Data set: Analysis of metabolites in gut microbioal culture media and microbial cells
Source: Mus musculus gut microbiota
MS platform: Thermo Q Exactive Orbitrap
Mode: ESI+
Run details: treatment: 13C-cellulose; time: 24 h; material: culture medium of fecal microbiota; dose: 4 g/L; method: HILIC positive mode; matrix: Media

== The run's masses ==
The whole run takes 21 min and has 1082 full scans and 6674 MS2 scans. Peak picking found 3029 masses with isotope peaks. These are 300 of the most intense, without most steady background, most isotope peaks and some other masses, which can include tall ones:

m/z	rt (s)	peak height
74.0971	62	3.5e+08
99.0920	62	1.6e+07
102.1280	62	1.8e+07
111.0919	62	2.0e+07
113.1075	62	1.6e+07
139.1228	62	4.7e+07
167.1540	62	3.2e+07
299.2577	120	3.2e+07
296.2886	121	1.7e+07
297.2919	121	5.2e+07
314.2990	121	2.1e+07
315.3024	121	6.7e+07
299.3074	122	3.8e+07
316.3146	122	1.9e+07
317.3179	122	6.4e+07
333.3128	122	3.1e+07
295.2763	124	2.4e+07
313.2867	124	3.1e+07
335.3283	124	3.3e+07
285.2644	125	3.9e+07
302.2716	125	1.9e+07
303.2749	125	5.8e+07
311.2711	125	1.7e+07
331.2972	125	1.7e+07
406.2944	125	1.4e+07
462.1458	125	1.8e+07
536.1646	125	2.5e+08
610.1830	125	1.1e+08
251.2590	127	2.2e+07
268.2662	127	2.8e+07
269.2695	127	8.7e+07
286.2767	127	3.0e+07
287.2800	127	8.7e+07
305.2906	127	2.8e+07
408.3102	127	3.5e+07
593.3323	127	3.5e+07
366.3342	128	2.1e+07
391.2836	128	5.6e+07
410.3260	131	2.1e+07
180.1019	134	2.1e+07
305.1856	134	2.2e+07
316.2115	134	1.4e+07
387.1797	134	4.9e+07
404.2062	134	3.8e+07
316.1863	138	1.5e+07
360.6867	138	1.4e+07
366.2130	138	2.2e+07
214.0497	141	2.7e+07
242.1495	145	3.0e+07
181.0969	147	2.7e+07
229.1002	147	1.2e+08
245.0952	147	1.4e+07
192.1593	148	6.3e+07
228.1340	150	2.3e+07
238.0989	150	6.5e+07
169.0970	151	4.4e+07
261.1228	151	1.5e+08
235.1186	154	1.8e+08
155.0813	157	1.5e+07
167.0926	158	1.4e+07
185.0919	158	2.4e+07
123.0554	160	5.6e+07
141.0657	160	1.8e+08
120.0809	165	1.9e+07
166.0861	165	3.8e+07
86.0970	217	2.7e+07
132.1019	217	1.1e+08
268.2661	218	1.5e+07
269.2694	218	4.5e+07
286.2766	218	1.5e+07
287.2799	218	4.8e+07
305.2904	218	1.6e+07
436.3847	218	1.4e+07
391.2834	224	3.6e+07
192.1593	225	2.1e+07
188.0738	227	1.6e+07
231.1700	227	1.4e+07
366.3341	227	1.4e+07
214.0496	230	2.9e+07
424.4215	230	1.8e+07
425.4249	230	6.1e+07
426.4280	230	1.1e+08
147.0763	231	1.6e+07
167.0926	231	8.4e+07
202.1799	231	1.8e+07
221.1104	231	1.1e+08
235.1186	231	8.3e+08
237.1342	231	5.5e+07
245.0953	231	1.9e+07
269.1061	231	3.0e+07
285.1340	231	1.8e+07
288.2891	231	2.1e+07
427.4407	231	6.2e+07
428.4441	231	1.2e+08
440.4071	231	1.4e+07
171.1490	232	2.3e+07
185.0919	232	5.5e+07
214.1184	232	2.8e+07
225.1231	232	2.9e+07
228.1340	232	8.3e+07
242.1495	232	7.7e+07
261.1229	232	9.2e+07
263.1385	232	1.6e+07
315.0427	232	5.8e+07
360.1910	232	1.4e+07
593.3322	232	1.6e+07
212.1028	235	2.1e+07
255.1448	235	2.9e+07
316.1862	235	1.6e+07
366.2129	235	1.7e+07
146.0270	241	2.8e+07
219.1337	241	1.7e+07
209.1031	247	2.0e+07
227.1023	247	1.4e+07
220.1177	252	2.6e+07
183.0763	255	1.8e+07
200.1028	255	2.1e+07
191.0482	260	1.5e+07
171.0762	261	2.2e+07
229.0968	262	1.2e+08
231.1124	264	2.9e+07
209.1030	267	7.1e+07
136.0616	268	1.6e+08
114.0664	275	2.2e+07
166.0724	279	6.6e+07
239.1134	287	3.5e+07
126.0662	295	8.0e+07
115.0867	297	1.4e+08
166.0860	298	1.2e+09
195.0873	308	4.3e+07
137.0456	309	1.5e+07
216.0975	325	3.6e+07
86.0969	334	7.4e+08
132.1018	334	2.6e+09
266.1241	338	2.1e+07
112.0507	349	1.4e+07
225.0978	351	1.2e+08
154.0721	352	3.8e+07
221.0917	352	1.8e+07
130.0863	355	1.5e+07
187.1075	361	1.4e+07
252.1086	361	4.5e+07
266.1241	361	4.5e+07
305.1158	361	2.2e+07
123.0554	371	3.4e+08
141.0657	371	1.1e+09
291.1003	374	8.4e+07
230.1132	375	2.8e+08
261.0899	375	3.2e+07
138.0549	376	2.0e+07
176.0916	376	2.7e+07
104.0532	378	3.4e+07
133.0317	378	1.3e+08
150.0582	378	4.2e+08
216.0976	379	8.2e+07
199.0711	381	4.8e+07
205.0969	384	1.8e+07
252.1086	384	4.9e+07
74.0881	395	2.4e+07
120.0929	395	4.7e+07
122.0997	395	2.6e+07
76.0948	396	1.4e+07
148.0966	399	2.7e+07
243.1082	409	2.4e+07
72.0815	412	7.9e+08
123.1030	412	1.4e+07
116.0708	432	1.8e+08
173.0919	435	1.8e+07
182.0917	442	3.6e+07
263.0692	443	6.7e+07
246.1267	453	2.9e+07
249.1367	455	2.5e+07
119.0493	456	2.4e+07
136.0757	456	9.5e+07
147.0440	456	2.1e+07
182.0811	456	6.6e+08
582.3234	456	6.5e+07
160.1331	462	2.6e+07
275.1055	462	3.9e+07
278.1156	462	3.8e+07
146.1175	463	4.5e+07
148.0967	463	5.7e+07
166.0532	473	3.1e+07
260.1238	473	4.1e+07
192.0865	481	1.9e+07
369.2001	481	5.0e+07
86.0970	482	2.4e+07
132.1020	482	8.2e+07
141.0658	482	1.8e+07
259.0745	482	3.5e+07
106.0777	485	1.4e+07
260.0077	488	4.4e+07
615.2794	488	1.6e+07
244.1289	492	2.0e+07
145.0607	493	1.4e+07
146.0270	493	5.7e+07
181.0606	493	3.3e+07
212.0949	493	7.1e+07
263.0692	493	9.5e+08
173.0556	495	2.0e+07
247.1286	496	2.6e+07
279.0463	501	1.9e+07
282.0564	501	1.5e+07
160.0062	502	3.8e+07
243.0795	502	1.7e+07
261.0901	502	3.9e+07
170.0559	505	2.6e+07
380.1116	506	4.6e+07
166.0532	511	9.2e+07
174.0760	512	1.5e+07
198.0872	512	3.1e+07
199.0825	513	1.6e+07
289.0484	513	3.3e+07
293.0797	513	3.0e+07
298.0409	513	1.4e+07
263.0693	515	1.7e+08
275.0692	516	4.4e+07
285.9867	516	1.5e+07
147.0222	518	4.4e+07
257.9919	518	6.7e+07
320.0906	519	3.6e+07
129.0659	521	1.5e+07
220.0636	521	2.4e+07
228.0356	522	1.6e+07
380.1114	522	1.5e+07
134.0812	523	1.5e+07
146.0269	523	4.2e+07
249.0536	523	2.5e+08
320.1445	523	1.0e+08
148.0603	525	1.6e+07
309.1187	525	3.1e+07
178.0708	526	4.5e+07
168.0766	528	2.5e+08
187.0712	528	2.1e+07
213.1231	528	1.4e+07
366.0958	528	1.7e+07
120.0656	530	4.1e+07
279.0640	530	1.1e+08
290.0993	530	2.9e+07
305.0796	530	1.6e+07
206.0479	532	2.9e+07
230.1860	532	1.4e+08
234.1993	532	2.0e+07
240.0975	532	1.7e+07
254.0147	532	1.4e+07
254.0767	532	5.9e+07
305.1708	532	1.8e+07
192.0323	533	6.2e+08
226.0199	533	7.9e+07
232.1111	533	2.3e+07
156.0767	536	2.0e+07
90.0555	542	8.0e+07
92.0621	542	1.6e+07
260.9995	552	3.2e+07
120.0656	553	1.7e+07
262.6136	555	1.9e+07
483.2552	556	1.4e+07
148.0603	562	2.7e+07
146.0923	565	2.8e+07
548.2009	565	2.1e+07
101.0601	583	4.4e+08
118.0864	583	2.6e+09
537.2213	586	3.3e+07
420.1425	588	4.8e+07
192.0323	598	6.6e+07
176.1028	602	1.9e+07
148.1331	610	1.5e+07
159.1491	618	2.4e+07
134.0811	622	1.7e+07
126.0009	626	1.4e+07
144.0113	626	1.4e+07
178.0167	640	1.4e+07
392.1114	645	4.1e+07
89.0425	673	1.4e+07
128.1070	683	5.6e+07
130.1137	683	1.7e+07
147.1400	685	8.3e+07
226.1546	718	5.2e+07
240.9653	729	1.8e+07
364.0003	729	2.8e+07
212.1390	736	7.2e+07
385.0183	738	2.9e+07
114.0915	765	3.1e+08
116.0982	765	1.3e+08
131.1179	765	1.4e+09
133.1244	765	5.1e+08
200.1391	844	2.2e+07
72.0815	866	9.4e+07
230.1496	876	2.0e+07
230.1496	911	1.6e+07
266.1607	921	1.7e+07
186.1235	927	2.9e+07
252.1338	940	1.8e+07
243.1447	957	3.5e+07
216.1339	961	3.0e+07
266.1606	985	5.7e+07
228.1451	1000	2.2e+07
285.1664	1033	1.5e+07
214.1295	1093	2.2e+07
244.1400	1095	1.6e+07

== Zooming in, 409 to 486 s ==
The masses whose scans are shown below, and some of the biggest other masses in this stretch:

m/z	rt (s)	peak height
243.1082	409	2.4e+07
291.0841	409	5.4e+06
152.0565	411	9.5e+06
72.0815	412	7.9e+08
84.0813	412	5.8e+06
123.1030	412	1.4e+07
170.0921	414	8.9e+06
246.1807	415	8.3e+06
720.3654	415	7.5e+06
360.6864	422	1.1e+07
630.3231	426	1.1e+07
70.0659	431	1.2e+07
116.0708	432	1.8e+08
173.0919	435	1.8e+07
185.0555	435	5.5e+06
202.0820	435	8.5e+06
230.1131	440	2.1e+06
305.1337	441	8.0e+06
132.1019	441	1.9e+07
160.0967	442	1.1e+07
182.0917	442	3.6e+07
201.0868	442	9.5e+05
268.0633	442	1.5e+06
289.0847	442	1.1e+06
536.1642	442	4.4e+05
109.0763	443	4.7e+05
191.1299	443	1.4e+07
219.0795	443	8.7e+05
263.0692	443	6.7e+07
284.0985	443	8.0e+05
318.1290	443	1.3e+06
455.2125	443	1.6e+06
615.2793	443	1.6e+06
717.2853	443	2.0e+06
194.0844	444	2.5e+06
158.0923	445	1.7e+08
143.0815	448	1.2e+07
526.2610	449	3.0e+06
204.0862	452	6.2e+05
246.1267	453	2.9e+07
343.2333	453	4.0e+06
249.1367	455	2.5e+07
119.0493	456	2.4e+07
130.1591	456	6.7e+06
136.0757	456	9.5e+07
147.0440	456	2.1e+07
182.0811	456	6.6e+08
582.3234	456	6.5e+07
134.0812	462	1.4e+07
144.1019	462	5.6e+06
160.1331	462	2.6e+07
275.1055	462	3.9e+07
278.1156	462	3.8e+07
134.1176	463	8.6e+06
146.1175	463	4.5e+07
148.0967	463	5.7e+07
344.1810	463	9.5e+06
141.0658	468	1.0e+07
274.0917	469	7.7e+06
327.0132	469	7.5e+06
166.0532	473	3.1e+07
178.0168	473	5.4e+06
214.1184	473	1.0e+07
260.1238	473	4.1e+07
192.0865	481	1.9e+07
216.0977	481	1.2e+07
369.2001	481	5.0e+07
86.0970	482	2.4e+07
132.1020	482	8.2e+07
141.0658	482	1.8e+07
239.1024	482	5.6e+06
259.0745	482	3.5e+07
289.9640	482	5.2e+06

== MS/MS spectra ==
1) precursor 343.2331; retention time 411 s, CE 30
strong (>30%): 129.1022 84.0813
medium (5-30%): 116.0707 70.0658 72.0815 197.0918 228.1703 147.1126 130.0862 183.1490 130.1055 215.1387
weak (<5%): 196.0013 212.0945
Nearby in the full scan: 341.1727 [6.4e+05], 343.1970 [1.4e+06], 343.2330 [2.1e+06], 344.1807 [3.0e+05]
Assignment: Tentatively Lys-Val-Pro, CC(C)C(NC(=O)C(N)CCCCN)C(=O)N1CCCC1C(=O)O or a related isomer (C16H30N4O4, [M+H]+). Confidence 0.67. Likely class: Carboxylic acids and derivatives.
Fragment ions: 70.0658 = C4H8N+ | 72.0815 = C4H10N+ | 84.0813 = C5H10N+ | 116.0707 = C5H10NO2+ | 129.1022 = C6H13N2O+ | 130.0862 = C6H12NO2+ | 147.1126 = C6H15N2O2+ | 183.1490 = C10H19N2O+ | 197.0918 = C9H13N2O3+ | 215.1387 = C10H19N2O3+ | 228.1703 = C11H22N3O2+

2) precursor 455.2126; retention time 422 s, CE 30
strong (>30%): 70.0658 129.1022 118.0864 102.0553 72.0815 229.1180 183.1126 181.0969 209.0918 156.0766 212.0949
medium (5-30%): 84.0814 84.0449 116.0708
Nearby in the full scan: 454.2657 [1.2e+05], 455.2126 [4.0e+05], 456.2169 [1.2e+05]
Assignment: C20H31N4O8+; most likely C20H30N4O8 as [M+H]+. No structure assigned. Confidence 0.82.
Fragment ions: 70.0658 = C4H8N+ | 72.0815 = C4H10N+ | 84.0449 = C4H6NO+ | 84.0814 = C5H10N+ | 102.0553 = C4H8NO2+ | 116.0708 = C5H10NO2+ | 118.0864 = C5H12NO2+ | 129.1022 = C6H13N2O+ | 156.0766 = C6H10N3O2+ | 181.0969 = C9H13N2O2+ | 183.1126 = C9H15N2O2+ | 209.0918 = C10H13N2O3+ | 212.0949 = C13H12N2O+• | 229.1180 = C10H17N2O4+
Candidates for C20H32N4O9 [M+H-H2O]+, with the chance of each: CC(C)C(NC(=O)C(CCC(=O)O)NC(=O)C1CCCN1C(=O)C(N)CCC(=O)O)C(=O)O (in silico) (10%) | none of these (90%)

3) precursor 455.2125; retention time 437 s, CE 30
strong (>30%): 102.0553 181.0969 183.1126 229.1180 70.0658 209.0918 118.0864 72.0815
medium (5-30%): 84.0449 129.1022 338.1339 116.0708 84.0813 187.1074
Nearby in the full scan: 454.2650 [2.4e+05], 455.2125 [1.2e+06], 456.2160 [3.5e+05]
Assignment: C20H31N4O8+; most likely C20H30N4O8 as [M+H]+. No structure assigned. Confidence 0.86. Likely class: Polypeptides.
Fragment ions: 70.0658 = C4H8N+ | 72.0815 = C4H10N+ | 84.0449 = C4H6NO+ | 84.0813 = C5H10N+ | 102.0553 = C4H8NO2+ | 116.0708 = C5H10NO2+ | 118.0864 = C5H12NO2+ | 129.1022 = C6H13N2O+ | 181.0969 = C9H13N2O2+ | 183.1126 = C9H15N2O2+ | 187.1074 = C8H15N2O3+ | 209.0918 = C10H13N2O3+ | 229.1180 = C10H17N2O4+ | 338.1339 = C15H20N3O6+
Candidates for C20H32N4O9 [M+H-H2O]+, with the chance of each: CC(C)C(NC(=O)C(CCC(=O)O)NC(=O)C1CCCN1C(=O)C(N)CCC(=O)O)C(=O)O (in silico) (10%) | none of these (90%)

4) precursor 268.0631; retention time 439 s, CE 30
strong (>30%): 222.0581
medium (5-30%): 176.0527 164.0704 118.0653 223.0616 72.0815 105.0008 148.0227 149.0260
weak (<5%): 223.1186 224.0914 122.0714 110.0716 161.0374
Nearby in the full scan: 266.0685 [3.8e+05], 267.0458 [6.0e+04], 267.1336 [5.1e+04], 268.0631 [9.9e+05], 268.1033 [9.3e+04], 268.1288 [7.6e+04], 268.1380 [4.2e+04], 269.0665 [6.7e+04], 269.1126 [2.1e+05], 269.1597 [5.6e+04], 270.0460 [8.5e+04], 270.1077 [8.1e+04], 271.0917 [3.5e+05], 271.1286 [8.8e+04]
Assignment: C12H14NO4S+; most likely C12H13NO4S as [M+H]+. No structure assigned. Confidence 0.93. Likely class: Carboxylic acids and derivatives.
Fragment ions: 72.0815 = C4H10N+ | 105.0008 = C3H5O2S+ | 118.0653 = C8H8N+ | 148.0227 = C8H6NS+ | 164.0704 = C9H10NO2+ | 176.0527 = C10H10NS+ loss of C2H4O4 | 222.0581 = C11H12NO2S+ loss of CH2O2 | 224.0914 = C11H14NO4+ loss of CS
Candidates for C12H13NO4S [M+H]+, with the chance of each: O=C(O)C1CSC(Cc2ccccc2)(C(=O)O)N1 (in silico) (17%) | O=C(O)C1CSC(C(C(=O)O)c2ccccc2)N1 (3%) | none of these (80%)

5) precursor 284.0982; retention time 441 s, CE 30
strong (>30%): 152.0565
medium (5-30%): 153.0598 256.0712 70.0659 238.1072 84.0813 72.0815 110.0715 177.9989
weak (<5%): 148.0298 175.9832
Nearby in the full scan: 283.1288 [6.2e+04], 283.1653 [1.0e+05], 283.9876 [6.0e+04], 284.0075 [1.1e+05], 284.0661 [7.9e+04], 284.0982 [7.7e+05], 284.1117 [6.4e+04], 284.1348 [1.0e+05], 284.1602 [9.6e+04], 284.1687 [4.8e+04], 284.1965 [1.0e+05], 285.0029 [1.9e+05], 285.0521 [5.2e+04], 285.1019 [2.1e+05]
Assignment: Best ion formula, uncertain: C10H14N5O5+. Confidence 0.69.
Fragment ions: 70.0659 = C4H8N+ | 72.0815 = C4H10N+ | 84.0813 = C5H10N+ | 110.0715 = C5H8N3+ | 152.0565 = C5H6N5O+
Candidates for C10H13N5O5 [M+H]+, with the chance of each: Guanosine, Nc1nc2c(ncn2C2OC(CO)C(O)C2O)c(=O)[nH]1 (18%) | none of these (82%)

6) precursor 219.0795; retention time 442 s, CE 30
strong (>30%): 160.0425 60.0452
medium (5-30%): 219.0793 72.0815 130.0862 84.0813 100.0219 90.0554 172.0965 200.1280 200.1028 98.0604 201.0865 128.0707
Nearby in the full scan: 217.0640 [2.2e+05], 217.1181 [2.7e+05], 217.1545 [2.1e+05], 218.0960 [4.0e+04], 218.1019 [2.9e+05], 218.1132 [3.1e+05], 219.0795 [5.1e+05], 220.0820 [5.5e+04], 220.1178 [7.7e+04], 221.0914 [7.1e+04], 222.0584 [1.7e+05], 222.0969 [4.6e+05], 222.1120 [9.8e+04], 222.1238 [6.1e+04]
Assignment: Ion C8H15N2O3S+; neutral C8H14N2O3S, RDBE 3; structure open.
Fragment ions: 60.0452 = C2H6NO+ | 72.0815 = C4H10N+ | 84.0813 = C5H10N+ | 90.0554 = C3H8NO2+ | 98.0604 = C5H8NO+ | 100.0219 = C4H6NS+ | 128.0707 = C6H10NO2+ loss of C2H5NOS | 130.0862 = C6H12NO2+ loss of C2H3NOS | 160.0425 = C6H10NO2S+ loss of C2H5NO | 172.0965 = C8H14NO3+ loss of HNS | 219.0793 = C8H15N2O3S+ (precursor)

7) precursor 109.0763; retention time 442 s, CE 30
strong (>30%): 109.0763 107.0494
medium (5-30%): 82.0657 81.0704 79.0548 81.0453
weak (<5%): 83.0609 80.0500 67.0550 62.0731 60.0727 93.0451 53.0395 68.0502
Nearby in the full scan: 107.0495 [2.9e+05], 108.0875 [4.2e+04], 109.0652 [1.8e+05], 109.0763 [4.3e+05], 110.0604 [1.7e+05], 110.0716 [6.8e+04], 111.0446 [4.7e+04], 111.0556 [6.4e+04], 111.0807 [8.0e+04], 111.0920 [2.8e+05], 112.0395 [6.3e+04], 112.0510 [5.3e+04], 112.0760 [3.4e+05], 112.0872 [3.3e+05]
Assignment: C6H9N2+; most likely C6H8N2 as [M+H]+. No structure assigned.

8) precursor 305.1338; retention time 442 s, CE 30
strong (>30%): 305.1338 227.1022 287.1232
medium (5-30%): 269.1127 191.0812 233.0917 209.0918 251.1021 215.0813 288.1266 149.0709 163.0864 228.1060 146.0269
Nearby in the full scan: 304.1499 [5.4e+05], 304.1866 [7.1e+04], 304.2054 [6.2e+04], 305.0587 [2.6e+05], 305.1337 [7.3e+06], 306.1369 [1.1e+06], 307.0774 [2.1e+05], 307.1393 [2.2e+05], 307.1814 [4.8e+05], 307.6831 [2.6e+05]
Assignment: Likely Deoxyfructosazine, OCC(O)C(O)Cc1cnc(C(O)C(O)C(O)CO)cn1 or a close isomer (C12H20N2O7, [M+H]+). Confidence 0.71.
Fragment ions: 149.0709 = C8H9N2O+ | 163.0864 = C9H11N2O+ | 191.0812 = C10H11N2O2+ | 209.0918 = C10H13N2O3+ | 215.0813 = C12H11N2O2+ | 227.1022 = C10H15N2O4+ loss of C2H6O3 | 233.0917 = C12H13N2O3+ | 251.1021 = C12H15N2O4+ loss of 3 H2O | 269.1127 = C12H17N2O5+ loss of 2 H2O | 287.1232 = C12H19N2O6+ loss of H2O | 305.1338 = C12H21N2O7+ (precursor)
Candidates for C12H20N2O7 [M+H]+, with the chance of each: Deoxyfructosazine, OCC(O)C(O)Cc1cnc(C(O)C(O)C(O)CO)cn1 (11%) | OCC(O)C(O)Cc1cncc(C(O)C(O)C(O)CO)n1 (10%) | none of these (79%)

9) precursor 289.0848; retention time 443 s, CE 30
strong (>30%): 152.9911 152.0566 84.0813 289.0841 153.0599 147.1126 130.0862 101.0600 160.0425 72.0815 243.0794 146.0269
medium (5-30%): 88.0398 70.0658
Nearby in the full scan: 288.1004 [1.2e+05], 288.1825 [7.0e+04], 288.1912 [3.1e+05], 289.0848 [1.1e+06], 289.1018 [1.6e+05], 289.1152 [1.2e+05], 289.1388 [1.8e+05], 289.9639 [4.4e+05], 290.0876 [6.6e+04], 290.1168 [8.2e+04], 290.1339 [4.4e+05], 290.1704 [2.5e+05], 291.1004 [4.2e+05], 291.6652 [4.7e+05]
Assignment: Losses from the precursor: CH2O2 to 243.0794, C5H7NO3 to 160.0425. Fragments with one fitting formula: 147.1126 C6H15N2O2+, 88.0398 C3H6NO2+, 84.0813 C5H10N+, 72.0815 C4H10N+, 70.0658 C4H8N+. Possible markers: 84.0813 (lysine or pipecolate immonium), 70.0658 (proline immonium).

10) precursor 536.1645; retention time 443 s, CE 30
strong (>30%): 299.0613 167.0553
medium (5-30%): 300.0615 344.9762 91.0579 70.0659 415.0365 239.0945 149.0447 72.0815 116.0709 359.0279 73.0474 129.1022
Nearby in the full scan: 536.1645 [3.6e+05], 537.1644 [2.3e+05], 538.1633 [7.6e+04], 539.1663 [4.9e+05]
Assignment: Reads as siloxane background ion. Confidence 0.95.

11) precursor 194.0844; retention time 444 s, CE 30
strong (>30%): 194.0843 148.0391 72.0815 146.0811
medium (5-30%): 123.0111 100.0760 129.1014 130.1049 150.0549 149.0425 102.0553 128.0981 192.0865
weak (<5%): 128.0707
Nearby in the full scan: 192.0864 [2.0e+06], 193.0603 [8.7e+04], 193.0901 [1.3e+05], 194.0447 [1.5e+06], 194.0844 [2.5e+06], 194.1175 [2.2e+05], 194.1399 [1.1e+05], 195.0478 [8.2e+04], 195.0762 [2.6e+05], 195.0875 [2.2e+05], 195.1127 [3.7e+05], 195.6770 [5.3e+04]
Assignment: Composition C7H16NO3S+; not identified further. Another ion of the same compound would help confirm this. Confidence 0.96.
Fragment ions: 72.0815 = C4H10N+ | 100.0760 = C5H10NO+ loss of C2H6O2S | 102.0553 = C4H8NO2+ loss of C3H8OS | 123.0111 = C3H7O3S+ loss of C4H9N | 128.0707 = C6H10NO2+ | 146.0811 = C6H12NO3+ loss of CH4S | 194.0843 = C7H16NO3S+ (precursor)

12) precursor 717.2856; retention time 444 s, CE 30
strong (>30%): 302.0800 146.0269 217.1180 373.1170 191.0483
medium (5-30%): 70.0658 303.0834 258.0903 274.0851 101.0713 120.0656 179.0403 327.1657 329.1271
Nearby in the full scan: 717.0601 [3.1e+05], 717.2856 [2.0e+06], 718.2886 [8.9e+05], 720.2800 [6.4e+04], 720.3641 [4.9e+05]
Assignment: Fragments with one fitting formula: 120.0656 C4H10NO3+, 101.0713 C4H9N2O+, 70.0658 C4H8N+.

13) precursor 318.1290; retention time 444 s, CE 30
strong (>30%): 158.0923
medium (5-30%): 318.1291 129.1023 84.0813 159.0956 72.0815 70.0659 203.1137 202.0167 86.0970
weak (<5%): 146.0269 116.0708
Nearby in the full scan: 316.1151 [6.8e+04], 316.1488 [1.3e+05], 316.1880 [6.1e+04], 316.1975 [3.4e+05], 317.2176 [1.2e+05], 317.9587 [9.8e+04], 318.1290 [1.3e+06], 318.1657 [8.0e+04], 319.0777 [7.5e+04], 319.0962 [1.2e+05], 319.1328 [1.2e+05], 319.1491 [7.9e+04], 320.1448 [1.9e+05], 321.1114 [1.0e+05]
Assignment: Formula candidates: C12H20N3O7+ 0.84. If right, neutral C12H19N3O7, [M+H]+. Under C12H20N3O7+: fragment formulas: 158.0923 C6H12N3O2+, 129.1023 C6H13N2O+, 116.0708 C5H10NO2+, 86.0970 C5H12N+, 84.0813 C5H10N+, 72.0815 C4H10N+, 70.0659 C4H8N+.

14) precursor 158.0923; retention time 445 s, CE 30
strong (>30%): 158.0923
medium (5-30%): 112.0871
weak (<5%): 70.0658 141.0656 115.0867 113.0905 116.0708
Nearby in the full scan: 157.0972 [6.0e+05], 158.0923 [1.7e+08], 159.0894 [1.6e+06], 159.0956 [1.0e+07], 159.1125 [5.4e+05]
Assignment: Composition C6H12N3O2+; not identified further. Confidence 1.00.
Fragment ions: 70.0658 = C4H8N+ loss of C2H4N2O2 | 112.0871 = C5H10N3+ loss of CH2O2 | 115.0867 = C5H11N2O+ loss of HNCO | 116.0708 = C5H10NO2+ loss of CH2N2 | 141.0656 = C6H9N2O2+ loss of NH3 | 158.0923 = C6H12N3O2+ (precursor)

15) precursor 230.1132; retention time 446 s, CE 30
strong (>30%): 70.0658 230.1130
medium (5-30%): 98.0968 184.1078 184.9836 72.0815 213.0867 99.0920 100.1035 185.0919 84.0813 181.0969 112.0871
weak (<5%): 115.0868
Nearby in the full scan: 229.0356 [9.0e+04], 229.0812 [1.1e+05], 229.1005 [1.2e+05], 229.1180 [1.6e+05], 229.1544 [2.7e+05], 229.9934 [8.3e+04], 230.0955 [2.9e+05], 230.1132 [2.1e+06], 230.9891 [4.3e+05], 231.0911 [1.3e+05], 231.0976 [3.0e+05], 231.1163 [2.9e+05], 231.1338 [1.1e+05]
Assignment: Composition C9H16N3O4+; not identified further. Confidence 1.00.
Fragment ions: 70.0658 = C4H8N+ | 72.0815 = C4H10N+ | 84.0813 = C5H10N+ | 98.0968 = C6H12N+ | 99.0920 = C5H11N2+ | 112.0871 = C5H10N3+ | 115.0868 = C5H11N2O+ | 184.1078 = C8H14N3O2+ loss of CH2O2 | 185.0919 = C8H13N2O3+ loss of CH3NO | 213.0867 = C9H13N2O4+ loss of NH3 | 230.1130 = C9H16N3O4+ (precursor)

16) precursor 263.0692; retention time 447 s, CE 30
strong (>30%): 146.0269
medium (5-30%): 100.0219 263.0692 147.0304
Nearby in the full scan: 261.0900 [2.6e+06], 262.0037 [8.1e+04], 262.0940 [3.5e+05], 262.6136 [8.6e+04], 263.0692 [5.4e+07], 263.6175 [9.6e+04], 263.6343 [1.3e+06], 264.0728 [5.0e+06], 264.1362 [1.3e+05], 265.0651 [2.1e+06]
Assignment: C9H15N2O5S+; most likely C9H14N2O5S as [M+H]+. No structure assigned. Confidence 0.99. Likely class: Carboxylic acids and derivatives.
Fragment ions: 100.0219 = C4H6NS+ | 146.0269 = C5H8NO2S+ | 263.0692 = C9H15N2O5S+ (precursor)
Candidates for C9H14N2O5S [M+H]+, with the chance of each: CC(NC(=O)C1(C)NC(C(=O)O)CS1)C(=O)O (in silico) (19%) | none of these (81%)

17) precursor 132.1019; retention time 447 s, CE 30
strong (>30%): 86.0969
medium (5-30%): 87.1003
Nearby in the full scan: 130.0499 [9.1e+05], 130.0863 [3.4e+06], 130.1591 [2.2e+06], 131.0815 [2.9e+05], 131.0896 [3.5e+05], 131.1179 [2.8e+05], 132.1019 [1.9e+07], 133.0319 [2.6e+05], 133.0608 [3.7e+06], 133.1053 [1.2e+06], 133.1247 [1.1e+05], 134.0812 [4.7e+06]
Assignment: C6H14NO2+; most likely C6H13NO2 as [M+H]+. No structure assigned. Confidence 0.96.
Fragment ions: 86.0969 = C5H12N+ loss of CH2O2
Candidates for C6H13NO2 [M+H]+, with the chance of each: Leucine, CC(C)CC(N)C(=O)O (31%) | Isoleucine, CCC(C)C(N)C(=O)O (5%) | none of these (64%)

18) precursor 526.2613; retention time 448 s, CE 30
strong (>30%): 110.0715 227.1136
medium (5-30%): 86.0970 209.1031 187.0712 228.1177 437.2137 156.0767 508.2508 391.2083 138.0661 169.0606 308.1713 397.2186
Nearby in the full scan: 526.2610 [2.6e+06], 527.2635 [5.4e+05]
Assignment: C22H36N7O8+; most likely C22H35N7O8 as [M+H]+. No structure assigned. Confidence 0.97. Likely class: Polypeptides.
Fragment ions: 86.0970 = C5H12N+ | 110.0715 = C5H8N3+ | 138.0661 = C6H8N3O+ | 156.0767 = C6H10N3O2+ | 169.0606 = C7H9N2O3+ | 187.0712 = C7H11N2O4+ | 397.2186 = C17H29N6O5+ | 437.2137 = C19H29N6O6+ loss of C3H7NO2 | 508.2508 = C22H34N7O7+ loss of H2O
Candidates for C22H35N7O8 [M+H]+, with the chance of each: CCC(C)C(NC(=O)CNC(=O)C(N)CCC(=O)O)C(=O)NC(Cc1cnc[nH]1)C(=O)NC(C)C(=O)O (in silico) (14%) | CC(C)CC(NC(=O)CNC(=O)C(N)CCC(=O)O)C(=O)NC(Cc1cnc[nH]1)C(=O)NC(C)C(=O)O (8%) | none of these (78%)

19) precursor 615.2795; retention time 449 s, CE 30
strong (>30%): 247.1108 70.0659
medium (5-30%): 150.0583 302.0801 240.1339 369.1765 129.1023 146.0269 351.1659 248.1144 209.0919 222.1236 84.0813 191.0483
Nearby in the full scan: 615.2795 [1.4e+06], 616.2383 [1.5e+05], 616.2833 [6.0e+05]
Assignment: C26H43N6O9S+; most likely C26H42N6O9S as [M+H]+. No structure assigned. Confidence 0.94. Likely class: Polypeptides.
Fragment ions: 70.0659 = C4H8N+ | 84.0813 = C5H10N+ | 129.1023 = C6H13N2O+ | 146.0269 = C5H8NO2S+ | 150.0583 = C5H12NO2S+ | 209.0919 = C10H13N2O3+ | 222.1236 = C11H16N3O2+ | 240.1339 = C11H18N3O3+ | 369.1765 = C16H25N4O6+
Candidates for C26H42N6O9S [M+H]+, with the chance of each: CSCCC(NC(=O)C1CCCN1C(=O)C(CCC(=O)O)NC(=O)C(CCCCN)NC(=O)C1CCC(=O)N1)C(=O)O (in silico) (21%) | none of these (79%)

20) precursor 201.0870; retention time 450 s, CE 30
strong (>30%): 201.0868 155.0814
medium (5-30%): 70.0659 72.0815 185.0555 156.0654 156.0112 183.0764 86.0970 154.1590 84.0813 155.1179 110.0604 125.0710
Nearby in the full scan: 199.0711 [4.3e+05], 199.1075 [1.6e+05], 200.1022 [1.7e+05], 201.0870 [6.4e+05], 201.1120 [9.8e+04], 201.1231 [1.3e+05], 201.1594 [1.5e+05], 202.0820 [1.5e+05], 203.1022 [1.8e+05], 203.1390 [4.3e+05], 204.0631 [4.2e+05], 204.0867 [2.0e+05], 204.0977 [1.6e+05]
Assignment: Composition C8H13N2O4+; not identified further. Confidence 1.00. Likely class: Carboxylic acids and derivatives.
Fragment ions: 70.0659 = C4H8N+ | 72.0815 = C4H10N+ | 84.0813 = C5H10N+ | 86.0970 = C5H12N+ | 110.0604 = C6H8NO+ loss of C2H5NO3 | 125.0710 = C6H9N2O+ loss of C2H4O3 | 155.0814 = C7H11N2O2+ loss of CH2O2 | 156.0654 = C7H10NO3+ loss of CH3NO | 183.0764 = C8H11N2O3+ loss of H2O | 185.0555 = C7H9N2O4+ loss of CH4 | 201.0868 = C8H13N2O4+ (precursor)

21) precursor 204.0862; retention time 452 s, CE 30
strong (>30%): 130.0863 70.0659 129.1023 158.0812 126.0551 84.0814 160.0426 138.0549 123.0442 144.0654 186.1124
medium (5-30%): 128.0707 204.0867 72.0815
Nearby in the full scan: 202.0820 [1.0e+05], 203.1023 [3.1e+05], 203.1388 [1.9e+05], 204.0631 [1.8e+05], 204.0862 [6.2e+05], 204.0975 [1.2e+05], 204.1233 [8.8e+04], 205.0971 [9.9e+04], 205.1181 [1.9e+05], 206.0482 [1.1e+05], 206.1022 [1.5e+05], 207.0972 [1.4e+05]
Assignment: Composition C8H14NO5+; not identified further. Confidence 0.97.
Fragment ions: 70.0659 = C4H8N+ | 72.0815 = C4H10N+ | 84.0814 = C5H10N+ | 123.0442 = C7H7O2+ | 126.0551 = C6H8NO2+ loss of C2H6O3 | 128.0707 = C6H10NO2+ loss of C2H4O3 | 130.0863 = C6H12NO2+ loss of C2H2O3 | 138.0549 = C7H8NO2+ | 144.0654 = C6H10NO3+ loss of C2H4O2 | 158.0812 = C7H12NO3+ loss of CH2O2 | 204.0867 = C8H14NO5+ (precursor)

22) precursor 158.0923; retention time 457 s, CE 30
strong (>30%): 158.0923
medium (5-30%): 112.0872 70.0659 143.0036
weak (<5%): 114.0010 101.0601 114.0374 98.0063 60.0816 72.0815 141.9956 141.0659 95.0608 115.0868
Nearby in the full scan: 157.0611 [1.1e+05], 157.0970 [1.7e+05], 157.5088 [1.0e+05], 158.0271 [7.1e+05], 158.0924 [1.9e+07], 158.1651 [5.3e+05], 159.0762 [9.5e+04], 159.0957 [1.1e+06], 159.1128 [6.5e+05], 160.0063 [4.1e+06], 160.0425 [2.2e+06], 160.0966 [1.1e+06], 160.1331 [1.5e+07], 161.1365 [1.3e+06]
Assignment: C6H12N3O2+; most likely C6H11N3O2 as [M+H]+. No structure assigned. Confidence 0.85.
Fragment ions: 60.0816 = C3H10N+ loss of C3H2N2O2 | 70.0659 = C4H8N+ loss of C2H4N2O2 | 72.0815 = C4H10N+ loss of C2H2N2O2 | 95.0608 = C5H7N2+ loss of CH5NO2 | 101.0601 = C5H9O2+ loss of CH3N3 | 112.0872 = C5H10N3+ loss of CH2O2 | 115.0868 = C5H11N2O+ loss of HNCO | 141.0659 = C6H9N2O2+ loss of NH3 | 158.0923 = C6H12N3O2+ (precursor)

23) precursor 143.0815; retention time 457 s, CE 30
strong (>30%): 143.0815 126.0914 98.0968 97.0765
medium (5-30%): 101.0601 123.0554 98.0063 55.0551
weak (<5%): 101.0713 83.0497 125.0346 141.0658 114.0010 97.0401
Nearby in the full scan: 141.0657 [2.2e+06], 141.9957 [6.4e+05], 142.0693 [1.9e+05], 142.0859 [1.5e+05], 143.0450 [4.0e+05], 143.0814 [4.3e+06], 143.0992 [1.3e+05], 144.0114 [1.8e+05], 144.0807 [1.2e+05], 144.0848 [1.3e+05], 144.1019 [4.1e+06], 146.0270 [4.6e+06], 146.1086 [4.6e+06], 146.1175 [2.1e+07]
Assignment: Best ion formula, uncertain: C6H11N2O2+.

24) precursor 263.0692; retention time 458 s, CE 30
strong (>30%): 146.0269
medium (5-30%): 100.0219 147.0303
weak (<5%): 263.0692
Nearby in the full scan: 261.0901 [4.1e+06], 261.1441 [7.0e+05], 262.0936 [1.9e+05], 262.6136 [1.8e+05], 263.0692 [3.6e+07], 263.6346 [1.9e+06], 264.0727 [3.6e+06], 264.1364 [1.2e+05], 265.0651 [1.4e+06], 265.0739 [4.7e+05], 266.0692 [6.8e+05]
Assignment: C9H15N2O5S+; most likely C9H14N2O5S as [M+H]+. No structure assigned. Confidence 0.99. Likely class: Carboxylic acids and derivatives.
Fragment ions: 100.0219 = C4H6NS+ | 146.0269 = C5H8NO2S+ | 263.0692 = C9H15N2O5S+ (precursor)
Candidates for C9H14N2O5S [M+H]+, with the chance of each: CC(NC(=O)C1(C)NC(C(=O)O)CS1)C(=O)O (in silico) (19%) | none of these (81%)

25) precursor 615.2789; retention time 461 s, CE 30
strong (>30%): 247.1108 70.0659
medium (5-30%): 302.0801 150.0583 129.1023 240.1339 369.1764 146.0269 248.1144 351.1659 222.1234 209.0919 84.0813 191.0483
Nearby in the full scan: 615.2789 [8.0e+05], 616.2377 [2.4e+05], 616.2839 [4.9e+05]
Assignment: C26H43N6O9S+; most likely C26H42N6O9S as [M+H]+. No structure assigned. Confidence 0.93. Likely class: Polypeptides.
Fragment ions: 70.0659 = C4H8N+ | 84.0813 = C5H10N+ | 129.1023 = C6H13N2O+ | 146.0269 = C5H8NO2S+ | 150.0583 = C5H12NO2S+ | 191.0483 = C6H11N2O3S+ | 209.0919 = C10H13N2O3+ | 222.1234 = C11H16N3O2+ | 240.1339 = C11H18N3O3+
Candidates for C26H42N6O9S [M+H]+, with the chance of each: CSCCC(NC(=O)C1CCCN1C(=O)C(CCC(=O)O)NC(=O)C(CCCCN)NC(=O)C1CCC(=O)N1)C(=O)O (in silico) (21%) | none of these (79%)

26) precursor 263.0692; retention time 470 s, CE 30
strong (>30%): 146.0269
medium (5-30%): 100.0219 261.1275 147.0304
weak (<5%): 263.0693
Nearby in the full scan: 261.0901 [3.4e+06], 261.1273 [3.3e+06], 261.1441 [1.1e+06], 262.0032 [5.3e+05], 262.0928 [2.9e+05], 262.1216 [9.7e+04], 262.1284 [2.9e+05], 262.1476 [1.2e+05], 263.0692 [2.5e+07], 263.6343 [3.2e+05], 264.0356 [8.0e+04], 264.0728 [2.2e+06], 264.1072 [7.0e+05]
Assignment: C9H15N2O5S+; most likely C9H14N2O5S as [M+H]+. No structure assigned. Confidence 0.99. Likely class: Carboxylic acids and derivatives.
Fragment ions: 100.0219 = C4H6NS+ | 146.0269 = C5H8NO2S+ | 263.0693 = C9H15N2O5S+ (precursor)
Candidates for C9H14N2O5S [M+H]+, with the chance of each: CC(NC(=O)C1(C)NC(C(=O)O)CS1)C(=O)O (in silico) (19%) | none of these (81%)

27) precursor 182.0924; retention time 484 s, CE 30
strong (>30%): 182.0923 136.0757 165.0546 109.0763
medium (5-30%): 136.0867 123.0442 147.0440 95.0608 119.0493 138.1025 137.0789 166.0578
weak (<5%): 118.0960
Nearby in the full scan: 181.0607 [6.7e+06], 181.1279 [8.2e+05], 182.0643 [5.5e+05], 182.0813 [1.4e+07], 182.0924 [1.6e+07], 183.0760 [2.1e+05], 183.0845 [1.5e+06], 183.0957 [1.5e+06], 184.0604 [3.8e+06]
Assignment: C8H12N3O2+; most likely C8H11N3O2 as [M+H]+. No structure assigned.

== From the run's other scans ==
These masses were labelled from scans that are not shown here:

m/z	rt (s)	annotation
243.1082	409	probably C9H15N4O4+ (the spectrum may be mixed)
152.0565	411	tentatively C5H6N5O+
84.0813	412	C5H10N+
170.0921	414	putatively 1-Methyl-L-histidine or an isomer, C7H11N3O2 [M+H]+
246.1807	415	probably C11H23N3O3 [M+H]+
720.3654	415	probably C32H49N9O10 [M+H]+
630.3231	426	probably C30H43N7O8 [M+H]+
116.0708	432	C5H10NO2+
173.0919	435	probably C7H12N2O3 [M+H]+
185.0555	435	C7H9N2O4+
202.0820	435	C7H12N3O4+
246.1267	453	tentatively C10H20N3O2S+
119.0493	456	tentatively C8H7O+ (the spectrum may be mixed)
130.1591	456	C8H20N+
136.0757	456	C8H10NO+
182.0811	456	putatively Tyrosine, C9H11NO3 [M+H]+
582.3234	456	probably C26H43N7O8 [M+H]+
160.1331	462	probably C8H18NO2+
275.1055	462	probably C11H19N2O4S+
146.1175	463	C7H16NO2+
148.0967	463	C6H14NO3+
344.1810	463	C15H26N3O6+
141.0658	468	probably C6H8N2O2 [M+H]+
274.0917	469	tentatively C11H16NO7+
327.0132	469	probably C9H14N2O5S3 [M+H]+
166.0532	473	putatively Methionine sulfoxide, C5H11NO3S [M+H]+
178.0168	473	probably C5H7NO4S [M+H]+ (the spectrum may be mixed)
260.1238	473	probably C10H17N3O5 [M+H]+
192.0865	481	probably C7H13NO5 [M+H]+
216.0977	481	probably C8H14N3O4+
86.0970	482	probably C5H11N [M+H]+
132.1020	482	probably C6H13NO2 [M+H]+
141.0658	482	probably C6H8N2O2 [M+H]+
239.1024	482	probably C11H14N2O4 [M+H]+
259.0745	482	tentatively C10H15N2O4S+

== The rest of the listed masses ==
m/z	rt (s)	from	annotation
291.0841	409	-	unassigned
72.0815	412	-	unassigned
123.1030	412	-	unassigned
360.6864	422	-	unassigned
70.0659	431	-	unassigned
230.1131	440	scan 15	C9H16N3O4+
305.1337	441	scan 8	likely Deoxyfructosazine or an isomer, C12H20N2O7 [M+H]+
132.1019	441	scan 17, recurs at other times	probably C6H13NO2 [M+H]+ (perhaps background, or a peak's tail)
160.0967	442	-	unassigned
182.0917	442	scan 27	probably C8H11N3O2 [M+H]+
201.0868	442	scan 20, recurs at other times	C8H13N2O4+ (perhaps background, or a peak's tail)
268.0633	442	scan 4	probably C12H13NO4S [M+H]+
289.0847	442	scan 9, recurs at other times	unassigned (perhaps background, or a peak's tail)
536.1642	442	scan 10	probably a siloxane background ion
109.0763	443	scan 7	probably C6H8N2 [M+H]+
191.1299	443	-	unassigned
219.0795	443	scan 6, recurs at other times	C8H15N2O3S+ (perhaps background, or a peak's tail)
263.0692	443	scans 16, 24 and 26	probably C9H14N2O5S [M+H]+
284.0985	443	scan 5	tentatively C10H14N5O5+
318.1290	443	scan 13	unassigned
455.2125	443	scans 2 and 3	probably C20H30N4O8 [M+H]+
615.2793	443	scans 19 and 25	probably C26H42N6O9S [M+H]+
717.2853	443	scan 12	unassigned
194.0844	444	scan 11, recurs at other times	probably C7H16NO3S+ (perhaps background, or a peak's tail)
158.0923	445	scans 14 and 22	probably C6H11N3O2 [M+H]+
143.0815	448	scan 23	tentatively C6H11N2O2+
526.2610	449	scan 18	probably C22H35N7O8 [M+H]+
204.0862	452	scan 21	C8H14NO5+
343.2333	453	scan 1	tentatively Lys-Val-Pro or an isomer, C16H30N4O4 [M+H]+
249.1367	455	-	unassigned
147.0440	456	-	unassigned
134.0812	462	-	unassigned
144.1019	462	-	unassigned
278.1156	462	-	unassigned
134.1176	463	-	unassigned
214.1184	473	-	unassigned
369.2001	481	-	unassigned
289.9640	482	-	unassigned